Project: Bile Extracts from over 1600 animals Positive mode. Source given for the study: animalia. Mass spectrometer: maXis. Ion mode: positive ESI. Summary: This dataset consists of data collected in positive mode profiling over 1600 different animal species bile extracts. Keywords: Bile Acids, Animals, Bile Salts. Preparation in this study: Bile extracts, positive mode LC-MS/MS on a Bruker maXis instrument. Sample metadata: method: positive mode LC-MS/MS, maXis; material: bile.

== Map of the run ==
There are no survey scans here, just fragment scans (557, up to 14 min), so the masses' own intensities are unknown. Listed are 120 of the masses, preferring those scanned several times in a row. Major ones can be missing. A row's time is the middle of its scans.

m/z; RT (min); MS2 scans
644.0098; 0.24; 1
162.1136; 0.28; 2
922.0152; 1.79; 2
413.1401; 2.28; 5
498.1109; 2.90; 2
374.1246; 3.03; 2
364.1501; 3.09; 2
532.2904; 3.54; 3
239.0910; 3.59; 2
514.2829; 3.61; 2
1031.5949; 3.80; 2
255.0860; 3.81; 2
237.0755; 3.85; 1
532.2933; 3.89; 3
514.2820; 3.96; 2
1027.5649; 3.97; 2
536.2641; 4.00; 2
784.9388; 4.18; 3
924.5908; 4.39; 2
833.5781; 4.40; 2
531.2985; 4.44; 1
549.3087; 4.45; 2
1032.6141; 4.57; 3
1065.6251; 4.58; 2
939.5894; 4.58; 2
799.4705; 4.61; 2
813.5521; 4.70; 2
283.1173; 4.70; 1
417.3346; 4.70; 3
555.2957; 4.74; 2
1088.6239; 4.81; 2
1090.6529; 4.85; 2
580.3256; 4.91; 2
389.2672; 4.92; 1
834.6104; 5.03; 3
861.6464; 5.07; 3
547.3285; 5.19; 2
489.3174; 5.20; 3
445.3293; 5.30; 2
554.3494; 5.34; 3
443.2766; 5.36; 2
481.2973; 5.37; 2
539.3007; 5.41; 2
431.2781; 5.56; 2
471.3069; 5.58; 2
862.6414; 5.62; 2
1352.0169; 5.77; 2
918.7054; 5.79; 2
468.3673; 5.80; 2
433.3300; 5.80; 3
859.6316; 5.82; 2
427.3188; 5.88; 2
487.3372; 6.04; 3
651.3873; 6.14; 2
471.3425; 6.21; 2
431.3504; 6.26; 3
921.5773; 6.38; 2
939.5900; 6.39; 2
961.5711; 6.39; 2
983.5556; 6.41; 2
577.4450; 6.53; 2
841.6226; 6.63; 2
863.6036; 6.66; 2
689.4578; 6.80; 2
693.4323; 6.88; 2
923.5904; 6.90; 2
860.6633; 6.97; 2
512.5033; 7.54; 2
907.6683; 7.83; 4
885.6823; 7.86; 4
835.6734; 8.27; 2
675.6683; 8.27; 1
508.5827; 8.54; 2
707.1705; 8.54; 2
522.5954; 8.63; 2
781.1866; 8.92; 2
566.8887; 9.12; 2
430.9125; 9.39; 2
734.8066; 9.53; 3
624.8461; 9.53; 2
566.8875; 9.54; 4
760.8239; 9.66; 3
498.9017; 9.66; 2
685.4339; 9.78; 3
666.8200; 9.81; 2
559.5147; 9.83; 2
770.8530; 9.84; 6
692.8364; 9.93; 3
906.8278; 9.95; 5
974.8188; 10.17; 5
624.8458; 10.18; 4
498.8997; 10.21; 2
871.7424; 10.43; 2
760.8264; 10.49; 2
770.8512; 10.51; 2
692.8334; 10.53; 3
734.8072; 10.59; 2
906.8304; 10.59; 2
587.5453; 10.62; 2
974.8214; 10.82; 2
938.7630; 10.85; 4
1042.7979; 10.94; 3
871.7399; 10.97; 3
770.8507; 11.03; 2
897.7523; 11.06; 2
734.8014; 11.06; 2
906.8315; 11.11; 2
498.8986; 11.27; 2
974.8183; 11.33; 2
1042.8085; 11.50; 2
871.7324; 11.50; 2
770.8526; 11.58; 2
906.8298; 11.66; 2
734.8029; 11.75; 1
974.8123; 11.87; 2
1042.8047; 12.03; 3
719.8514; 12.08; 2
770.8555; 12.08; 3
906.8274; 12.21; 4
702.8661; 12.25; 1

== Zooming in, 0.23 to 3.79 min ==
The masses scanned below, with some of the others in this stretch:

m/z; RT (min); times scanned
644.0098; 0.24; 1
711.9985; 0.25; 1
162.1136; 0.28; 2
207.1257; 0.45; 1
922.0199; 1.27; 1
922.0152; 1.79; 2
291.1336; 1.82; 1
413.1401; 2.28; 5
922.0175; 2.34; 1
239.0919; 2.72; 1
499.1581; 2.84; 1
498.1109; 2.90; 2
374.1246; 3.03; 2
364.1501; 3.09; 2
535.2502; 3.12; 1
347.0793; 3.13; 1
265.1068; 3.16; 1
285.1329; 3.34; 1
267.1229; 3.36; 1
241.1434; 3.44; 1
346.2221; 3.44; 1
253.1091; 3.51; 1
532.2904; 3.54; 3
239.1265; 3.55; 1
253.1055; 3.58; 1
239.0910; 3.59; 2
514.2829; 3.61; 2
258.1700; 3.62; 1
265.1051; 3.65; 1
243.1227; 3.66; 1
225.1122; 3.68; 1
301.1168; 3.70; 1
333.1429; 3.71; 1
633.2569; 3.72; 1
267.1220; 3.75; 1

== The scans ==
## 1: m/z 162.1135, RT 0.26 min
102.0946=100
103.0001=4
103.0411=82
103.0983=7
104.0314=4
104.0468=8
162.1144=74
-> C7H16NO3+; most likely C7H16NO3 as [M]+. No structure assigned.

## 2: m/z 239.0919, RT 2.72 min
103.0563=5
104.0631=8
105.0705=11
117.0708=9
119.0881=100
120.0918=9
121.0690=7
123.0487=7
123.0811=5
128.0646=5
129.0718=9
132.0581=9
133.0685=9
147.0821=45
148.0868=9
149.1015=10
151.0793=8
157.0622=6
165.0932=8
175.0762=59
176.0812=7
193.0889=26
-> C12H15O5+; most likely C12H14O5 as [M+H]+. No structure assigned. (p = 0.79).
Fragment ions: m/z 103.0563 C8H7+; m/z 105.0705 C8H9+; m/z 117.0708 C9H9+; m/z 123.0811 C8H11O+; m/z 129.0718 C10H9+; m/z 147.0821 C10H11O+ (C2H4O4 lost); m/z 165.0932 C10H13O2+ (C2H2O3 lost); m/z 175.0762 C11H11O2+ (CH2O2 + H2O lost); m/z 193.0889 C11H13O3+ (CH2O2 lost)

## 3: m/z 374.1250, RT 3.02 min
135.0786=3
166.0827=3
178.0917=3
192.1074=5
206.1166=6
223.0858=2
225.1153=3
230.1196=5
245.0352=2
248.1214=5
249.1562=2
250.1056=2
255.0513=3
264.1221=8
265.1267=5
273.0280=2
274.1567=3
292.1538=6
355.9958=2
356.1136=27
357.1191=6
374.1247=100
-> Candidate ion formulas, none certain: C14H25NNaO7S+, score 0.15.

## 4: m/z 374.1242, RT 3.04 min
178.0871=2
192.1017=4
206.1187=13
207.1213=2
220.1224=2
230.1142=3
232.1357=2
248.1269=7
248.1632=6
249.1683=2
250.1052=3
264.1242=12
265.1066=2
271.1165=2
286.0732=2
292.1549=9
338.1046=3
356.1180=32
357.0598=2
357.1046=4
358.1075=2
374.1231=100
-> Candidate ion formulas, none certain: C16H24NO7S+, score 0.32; C14H25NNaO7S+, score 0.09. Mass differences fit H2O to 356.1180, 2 H2O to 338.1046.

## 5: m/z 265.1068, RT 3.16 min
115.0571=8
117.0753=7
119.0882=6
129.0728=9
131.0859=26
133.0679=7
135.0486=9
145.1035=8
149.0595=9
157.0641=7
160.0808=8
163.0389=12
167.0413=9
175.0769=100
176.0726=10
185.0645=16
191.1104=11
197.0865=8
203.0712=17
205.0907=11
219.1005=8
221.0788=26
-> C14H17O5+; most likely C14H16O5 as [M+H]+. No structure assigned. (p = 0.75).
Fragment ions: m/z 131.0859 C10H11+; m/z 145.1035 C11H13+; m/z 149.0595 C9H9O2+; m/z 157.0641 C11H9O+; m/z 163.0389 C9H7O3+; m/z 175.0769 C11H11O2+ (C3H6O3 lost); m/z 203.0712 C12H11O3+ (C2H6O2 lost); m/z 219.1005 C13H15O3+ (CH2O2 lost)

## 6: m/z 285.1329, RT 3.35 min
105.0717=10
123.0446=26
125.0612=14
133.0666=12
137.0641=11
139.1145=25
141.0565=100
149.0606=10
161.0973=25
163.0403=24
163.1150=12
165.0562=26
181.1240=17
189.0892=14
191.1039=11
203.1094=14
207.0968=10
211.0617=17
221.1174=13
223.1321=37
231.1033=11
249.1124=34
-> Tentative composition C14H21O6+. Another ion of the same compound would help confirm this. (p = 0.59).
Fragment ions: m/z 105.0717 C8H9+; m/z 123.0446 C7H7O2+; m/z 125.0612 C7H9O2+; m/z 133.0666 C9H9O+; m/z 141.0565 C7H9O3+; m/z 149.0606 C9H9O2+; m/z 161.0973 C11H13O+; m/z 165.0562 C9H9O3+; m/z 181.1240 C11H17O2+; m/z 203.1094 C13H15O2+; m/z 211.0617 C10H11O5+ (C4H10O lost); m/z 221.1174 C13H17O3+ (CH2O2 + H2O lost); m/z 223.1321 C13H19O3+ (CH2O3 lost); m/z 231.1033 C14H15O3+ (3 H2O lost); m/z 249.1124 C14H17O4+ (2 H2O lost)

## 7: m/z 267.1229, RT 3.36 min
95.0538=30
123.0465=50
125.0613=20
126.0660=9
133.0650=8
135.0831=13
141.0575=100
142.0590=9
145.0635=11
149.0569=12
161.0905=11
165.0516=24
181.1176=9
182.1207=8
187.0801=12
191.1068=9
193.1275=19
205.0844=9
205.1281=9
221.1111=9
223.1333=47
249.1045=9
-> Tentative composition C14H19O5+. Some main peaks are unassigned, so the spectrum may be mixed.

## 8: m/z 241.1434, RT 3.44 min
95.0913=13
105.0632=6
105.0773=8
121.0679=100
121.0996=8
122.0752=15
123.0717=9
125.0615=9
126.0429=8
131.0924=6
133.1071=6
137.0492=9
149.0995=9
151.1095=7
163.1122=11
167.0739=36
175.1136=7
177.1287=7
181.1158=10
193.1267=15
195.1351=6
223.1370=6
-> Tentative composition C13H21O4+. Some main peaks are unassigned, so the spectrum may be mixed.

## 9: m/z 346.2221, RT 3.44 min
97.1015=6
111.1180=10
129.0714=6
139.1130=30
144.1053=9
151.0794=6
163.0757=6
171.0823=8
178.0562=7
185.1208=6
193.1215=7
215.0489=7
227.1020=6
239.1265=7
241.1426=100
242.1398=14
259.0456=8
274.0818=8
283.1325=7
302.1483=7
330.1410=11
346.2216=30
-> Tentatively the lipid CAR 10:1;O2 (C17H31NO6, [M+H]+). This scan alone may not settle the call. (p = 0.59).
Fragment ions: m/z 97.1015 C7H13+; m/z 111.1180 C8H15+; m/z 129.0714 C10H9+; m/z 139.1130 C9H15O+; m/z 163.0757 C10H11O2+; m/z 171.0823 C12H11O+; m/z 241.1426 C13H21O4+; m/z 242.1398 C12H20NO4+; m/z 346.2216 precursor

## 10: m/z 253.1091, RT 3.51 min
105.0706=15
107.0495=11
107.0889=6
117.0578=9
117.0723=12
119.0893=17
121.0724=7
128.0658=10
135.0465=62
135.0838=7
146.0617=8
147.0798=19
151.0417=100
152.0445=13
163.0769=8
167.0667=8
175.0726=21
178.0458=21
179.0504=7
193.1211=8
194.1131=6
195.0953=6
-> Tentative composition C13H17O5+. This scan alone may not settle the call. Some main peaks are unassigned, so the spectrum may be mixed.

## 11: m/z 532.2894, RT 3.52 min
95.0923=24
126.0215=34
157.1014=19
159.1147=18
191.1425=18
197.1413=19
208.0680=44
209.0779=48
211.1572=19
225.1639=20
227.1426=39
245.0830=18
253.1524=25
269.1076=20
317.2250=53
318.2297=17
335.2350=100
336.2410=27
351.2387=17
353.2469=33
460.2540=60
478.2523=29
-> C26H46NO8S+; most likely C26H45NO8S as [M+H]+. No structure assigned. (p = 0.89). Class: Steroids and steroid derivatives. This scan alone may not settle the call.
Possible structures for C26H45NO8S [M+H]+ (probability): CC(CC(O)C(=O)NCCS(=O)(=O)O)C1CC(O)C2C3C(O)CC4CC(O)CCC4(C)C3CCC12C: 0.08; CC(CC(O)C(=O)NCCS(=O)(=O)O)C1CCC2C3C(O)C(O)C4CC(O)CCC4(C)C3CCC12C (in silico): 0.07; none of these: 0.85
Fragment ions: m/z 126.0215 C2H8NO3S+; m/z 157.1014 C12H13+; m/z 191.1425 C13H19O+; m/z 225.1639 C17H21+; m/z 227.1426 C16H19O+; m/z 269.1076 C10H21O6S+; m/z 317.2250 C24H29+; m/z 335.2350 C24H31O+; m/z 353.2469 C24H33O2+; m/z 460.2540 C26H38NO4S+; m/z 478.2523 C22H40NO8S+ (C4H6 lost)

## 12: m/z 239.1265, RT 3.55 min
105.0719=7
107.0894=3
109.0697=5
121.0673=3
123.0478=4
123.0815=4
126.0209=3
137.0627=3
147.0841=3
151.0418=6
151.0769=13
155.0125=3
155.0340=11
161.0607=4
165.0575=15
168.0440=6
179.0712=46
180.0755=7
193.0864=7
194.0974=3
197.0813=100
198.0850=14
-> Tentative composition C13H19O4+. (p = 0.56).
Fragment ions: m/z 105.0719 C8H9+; m/z 151.0769 C9H11O2+ (C4H8O2 lost); m/z 155.0340 C7H7O4+ (C6H12 lost); m/z 179.0712 C10H11O3+ (C3H8O lost); m/z 193.0864 C11H13O3+ (C2H6O lost); m/z 197.0813 C10H13O4+ (C3H6 lost)

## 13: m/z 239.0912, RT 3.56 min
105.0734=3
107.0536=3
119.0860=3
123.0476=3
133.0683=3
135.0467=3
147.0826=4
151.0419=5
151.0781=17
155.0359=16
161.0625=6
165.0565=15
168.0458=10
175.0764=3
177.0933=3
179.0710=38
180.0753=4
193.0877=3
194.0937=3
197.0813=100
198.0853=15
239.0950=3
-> C12H15O5+; most likely C12H14O5 as [M+H]+. No structure assigned. (p = 0.87).
Fragment ions: m/z 155.0359 C7H7O4+ (C5H8O lost); m/z 165.0565 C9H9O3+ (C3H6O2 lost); m/z 179.0710 C10H11O3+ (C2H4O2 lost); m/z 197.0813 C10H13O4+ (C2H2O lost); m/z 239.0950 precursor

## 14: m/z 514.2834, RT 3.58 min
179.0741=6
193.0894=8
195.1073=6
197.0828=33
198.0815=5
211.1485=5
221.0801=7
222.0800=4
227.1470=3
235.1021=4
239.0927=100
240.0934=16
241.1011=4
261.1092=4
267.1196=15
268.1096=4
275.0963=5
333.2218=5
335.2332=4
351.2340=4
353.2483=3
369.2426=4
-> Composition C26H44NO7S+; not identified further. (p = 0.96). Class: Steroids and steroid derivatives. This scan alone may not settle the call.
Fragment ions: m/z 179.0741 C7H15O3S+; m/z 193.0894 C8H17O3S+; m/z 195.1073 C8H19O3S+; m/z 198.0815 C6H16NO4S+; m/z 211.1485 C16H19+; m/z 221.0801 C12H13O4+; m/z 275.0963 C12H19O5S+; m/z 333.2218 C24H29O+

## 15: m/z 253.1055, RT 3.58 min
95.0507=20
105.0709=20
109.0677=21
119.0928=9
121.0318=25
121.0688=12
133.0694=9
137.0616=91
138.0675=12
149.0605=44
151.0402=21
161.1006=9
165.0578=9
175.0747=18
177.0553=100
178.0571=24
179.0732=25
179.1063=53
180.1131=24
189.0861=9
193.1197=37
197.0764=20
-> Composition C13H17O5+; not identified further. (p = 0.98).
Fragment ions: m/z 95.0507 C6H7O+; m/z 105.0709 C8H9+; m/z 137.0616 C8H9O2+; m/z 149.0605 C9H9O2+; m/z 151.0402 C8H7O3+; m/z 175.0747 C11H11O2+ (C2H6O3 lost); m/z 177.0553 C10H9O3+ (C3H8O2 lost); m/z 179.1063 C11H15O2+ (C2H2O3 lost)

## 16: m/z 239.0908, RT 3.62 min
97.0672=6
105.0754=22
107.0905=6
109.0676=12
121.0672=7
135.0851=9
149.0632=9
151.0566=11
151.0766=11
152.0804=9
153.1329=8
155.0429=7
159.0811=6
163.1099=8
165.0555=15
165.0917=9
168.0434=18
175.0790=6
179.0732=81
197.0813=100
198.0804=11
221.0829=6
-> Tentative composition C12H15O5+. (p = 0.80).
Fragment ions: m/z 121.0672 C8H9O+; m/z 151.0766 C9H11O2+ (C3H4O3 lost); m/z 159.0811 C11H11O+ (CH4O4 lost); m/z 165.0555 C9H9O3+ (C3H6O2 lost); m/z 165.0917 C10H13O2+ (C2H2O3 lost); m/z 197.0813 C10H13O4+ (C2H2O lost); m/z 221.0829 C12H13O4+ (H2O lost)

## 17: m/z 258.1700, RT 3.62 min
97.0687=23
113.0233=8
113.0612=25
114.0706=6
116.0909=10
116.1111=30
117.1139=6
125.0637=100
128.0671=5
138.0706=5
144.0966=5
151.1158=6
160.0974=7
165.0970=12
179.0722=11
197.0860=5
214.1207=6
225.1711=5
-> Tentative composition C13H24NO4+. This scan alone may not settle the call. Some main peaks are unassigned, so the spectrum may be mixed.

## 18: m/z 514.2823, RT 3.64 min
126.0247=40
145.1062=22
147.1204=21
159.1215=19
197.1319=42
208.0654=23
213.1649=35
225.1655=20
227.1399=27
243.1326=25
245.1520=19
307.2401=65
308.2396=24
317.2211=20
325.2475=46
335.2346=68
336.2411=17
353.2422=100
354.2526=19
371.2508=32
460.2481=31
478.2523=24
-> [M+H]+ of C26H43NO7S; best candidate, uncertain: CC(CCC(=O)NCCS(=O)(=O)O)C1CCC2C3C(O)CC4CC(O)CCC4(C)C3CC(=O)C12C. (p = 0.66). Class: Steroids and steroid derivatives.
Possible structures for C26H43NO7S [M+H]+ (probability): CC(CCC(=O)NCCS(=O)(=O)O)C1CCC2C3C(O)CC4CC(O)CCC4(C)C3CC(=O)C12C: 0.66; CC(CCC(=O)NCCS(=O)(=O)O)C1CC(O)C2C3CCC4CC(O)CCC4(C)C3CC(=O)C12C (in silico): 0.03; none of these: 0.31
Fragment ions: m/z 145.1062 C8H17S+; m/z 147.1204 C8H19S+; m/z 159.1215 C9H19S+; m/z 197.1319 C15H17+; m/z 208.0654 C7H14NO4S+; m/z 213.1649 C16H21+; m/z 245.1520 C16H21O2+; m/z 307.2401 C23H31+; m/z 308.2396 C19H34NS+; m/z 335.2346 C24H31O+; m/z 336.2411 C16H34NO6+; m/z 354.2526 C16H36NO7+; m/z 460.2481 C26H38NO4S+ (3 H2O lost)

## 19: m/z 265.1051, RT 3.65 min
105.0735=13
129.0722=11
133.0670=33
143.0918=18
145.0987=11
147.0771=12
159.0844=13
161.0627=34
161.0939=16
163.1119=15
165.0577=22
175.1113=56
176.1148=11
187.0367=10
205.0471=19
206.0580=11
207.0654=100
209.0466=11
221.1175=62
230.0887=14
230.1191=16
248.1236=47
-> Composition C12H18NaO5+; not identified further. Another ion of the same compound would help confirm this.

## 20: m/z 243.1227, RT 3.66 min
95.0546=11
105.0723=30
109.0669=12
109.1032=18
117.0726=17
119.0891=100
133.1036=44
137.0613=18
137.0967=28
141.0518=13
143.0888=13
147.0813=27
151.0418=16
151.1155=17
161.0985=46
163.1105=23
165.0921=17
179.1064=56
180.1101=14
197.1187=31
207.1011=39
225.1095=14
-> C12H19O5+; most likely C12H18O5 as [M+H]+. No structure assigned. (p = 0.91).
Fragment ions: m/z 109.0669 C7H9O+; m/z 109.1032 C8H13+; m/z 133.1036 C10H13+; m/z 137.0613 C8H9O2+; m/z 137.0967 C9H13O+; m/z 147.0813 C10H11O+; m/z 161.0985 C11H13O+; m/z 163.1105 C11H15O+ (CH4O4 lost); m/z 165.0921 C10H13O2+ (C2H6O3 lost); m/z 179.1064 C11H15O2+ (CH2O2 + H2O lost); m/z 197.1187 C11H17O3+ (CH2O2 lost); m/z 207.1011 C12H15O3+ (2 H2O lost)

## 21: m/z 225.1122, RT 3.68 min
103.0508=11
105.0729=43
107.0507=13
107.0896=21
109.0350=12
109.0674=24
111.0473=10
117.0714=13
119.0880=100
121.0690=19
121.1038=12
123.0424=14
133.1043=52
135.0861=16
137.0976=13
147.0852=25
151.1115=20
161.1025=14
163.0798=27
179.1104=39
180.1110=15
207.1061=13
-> Elutes with scan 20, and together they fit one molecule, C12H18O5, as [M+H]+ there and [M+H-H2O]+ here. The ion is then C12H17O4+.

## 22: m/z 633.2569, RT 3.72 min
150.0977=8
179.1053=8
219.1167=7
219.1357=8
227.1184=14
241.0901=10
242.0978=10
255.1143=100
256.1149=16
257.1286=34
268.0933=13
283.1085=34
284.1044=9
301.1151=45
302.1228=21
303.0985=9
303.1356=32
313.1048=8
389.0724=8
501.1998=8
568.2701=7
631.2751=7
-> Tentative composition C33H37N4O9+. The call may need more than this one scan. (p = 0.71).
Fragment ions: m/z 219.1167 C17H15+; m/z 219.1357 C9H19N2O4+; m/z 227.1184 C14H15N2O+; m/z 255.1143 C15H15N2O2+; m/z 257.1286 C15H17N2O2+; m/z 268.0933 C11H14N3O5+; m/z 283.1085 C16H15N2O3+; m/z 284.1044 C15H14N3O3+; m/z 301.1151 C11H17N4O6+; m/z 303.0985 C15H15N2O5+; m/z 389.0724 C16H13N4O8+

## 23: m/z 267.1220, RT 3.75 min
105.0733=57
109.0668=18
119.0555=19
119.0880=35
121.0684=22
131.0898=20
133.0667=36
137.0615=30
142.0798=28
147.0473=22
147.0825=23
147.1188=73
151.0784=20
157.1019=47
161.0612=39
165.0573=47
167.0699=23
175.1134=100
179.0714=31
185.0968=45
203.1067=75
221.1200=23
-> Tentative composition C14H19O5+. (p = 0.86).
Fragment ions: m/z 109.0668 C7H9O+; m/z 133.0667 C9H9O+; m/z 137.0615 C8H9O2+; m/z 147.0825 C10H11O+; m/z 147.1188 C11H15+; m/z 157.1019 C12H13+; m/z 161.0612 C10H9O2+; m/z 165.0573 C9H9O3+; m/z 167.0699 C9H11O3+; m/z 175.1134 C12H15O+ (C2H4O4 lost); m/z 179.0714 C10H11O3+ (C4H8O2 lost); m/z 185.0968 C13H13O+; m/z 203.1067 C13H15O2+ (CH2O2 + H2O lost); m/z 221.1200 C13H17O3+ (CH2O2 lost)

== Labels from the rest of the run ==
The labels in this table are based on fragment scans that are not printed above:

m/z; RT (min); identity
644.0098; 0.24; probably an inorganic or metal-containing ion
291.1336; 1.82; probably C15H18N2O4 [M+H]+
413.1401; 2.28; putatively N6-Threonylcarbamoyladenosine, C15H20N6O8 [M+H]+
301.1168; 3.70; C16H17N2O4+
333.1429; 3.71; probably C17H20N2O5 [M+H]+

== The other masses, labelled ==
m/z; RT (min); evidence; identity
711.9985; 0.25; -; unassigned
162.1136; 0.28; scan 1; probably C7H16NO3 [M]+
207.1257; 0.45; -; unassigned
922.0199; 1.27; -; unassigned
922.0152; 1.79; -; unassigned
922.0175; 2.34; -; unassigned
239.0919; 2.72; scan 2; probably C12H14O5 [M+H]+
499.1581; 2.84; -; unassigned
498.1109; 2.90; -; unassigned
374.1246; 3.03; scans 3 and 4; unassigned
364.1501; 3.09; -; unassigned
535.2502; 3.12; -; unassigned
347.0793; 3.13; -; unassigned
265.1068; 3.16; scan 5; probably C14H16O5 [M+H]+
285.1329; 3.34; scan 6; tentatively C14H21O6+
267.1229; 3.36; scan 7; tentatively C14H19O5+ (the spectrum may be mixed)
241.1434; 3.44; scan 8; tentatively C13H21O4+ (the spectrum may be mixed)
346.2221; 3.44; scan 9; tentatively CAR 10:1;O2, C17H31NO6 [M+H]+
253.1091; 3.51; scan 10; tentatively C13H17O5+ (the spectrum may be mixed)
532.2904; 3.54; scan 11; probably C26H45NO8S [M+H]+
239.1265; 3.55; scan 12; tentatively C13H19O4+
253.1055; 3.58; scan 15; C13H17O5+
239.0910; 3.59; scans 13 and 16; probably C12H14O5 [M+H]+
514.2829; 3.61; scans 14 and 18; tentatively CC(CCC(=O)NCCS(=O)(=O)O)C1CCC2C3C(O)CC4CC(O)CCC4(C)C3CC(=O)C12C, C26H43NO7S [M+H]+
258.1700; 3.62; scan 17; tentatively C13H24NO4+ (the spectrum may be mixed)
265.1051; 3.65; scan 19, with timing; probably [M+Na]+ of the molecule that gives 243.1227 (C12H18O5)
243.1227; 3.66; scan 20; probably C12H18O5 [M+H]+
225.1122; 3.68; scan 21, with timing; probably [M+H-H2O]+ of the molecule that gives 243.1227 (C12H18O5)
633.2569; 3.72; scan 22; tentatively C33H37N4O9+
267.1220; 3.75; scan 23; tentatively C14H19O5+

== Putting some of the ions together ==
- At 3.66 min, 3 masses probably come from one molecule, C12H18O5: 243.1227 [M+H]+, 265.1051 [M+Na]+ and 225.1122 [M+H-H2O]+.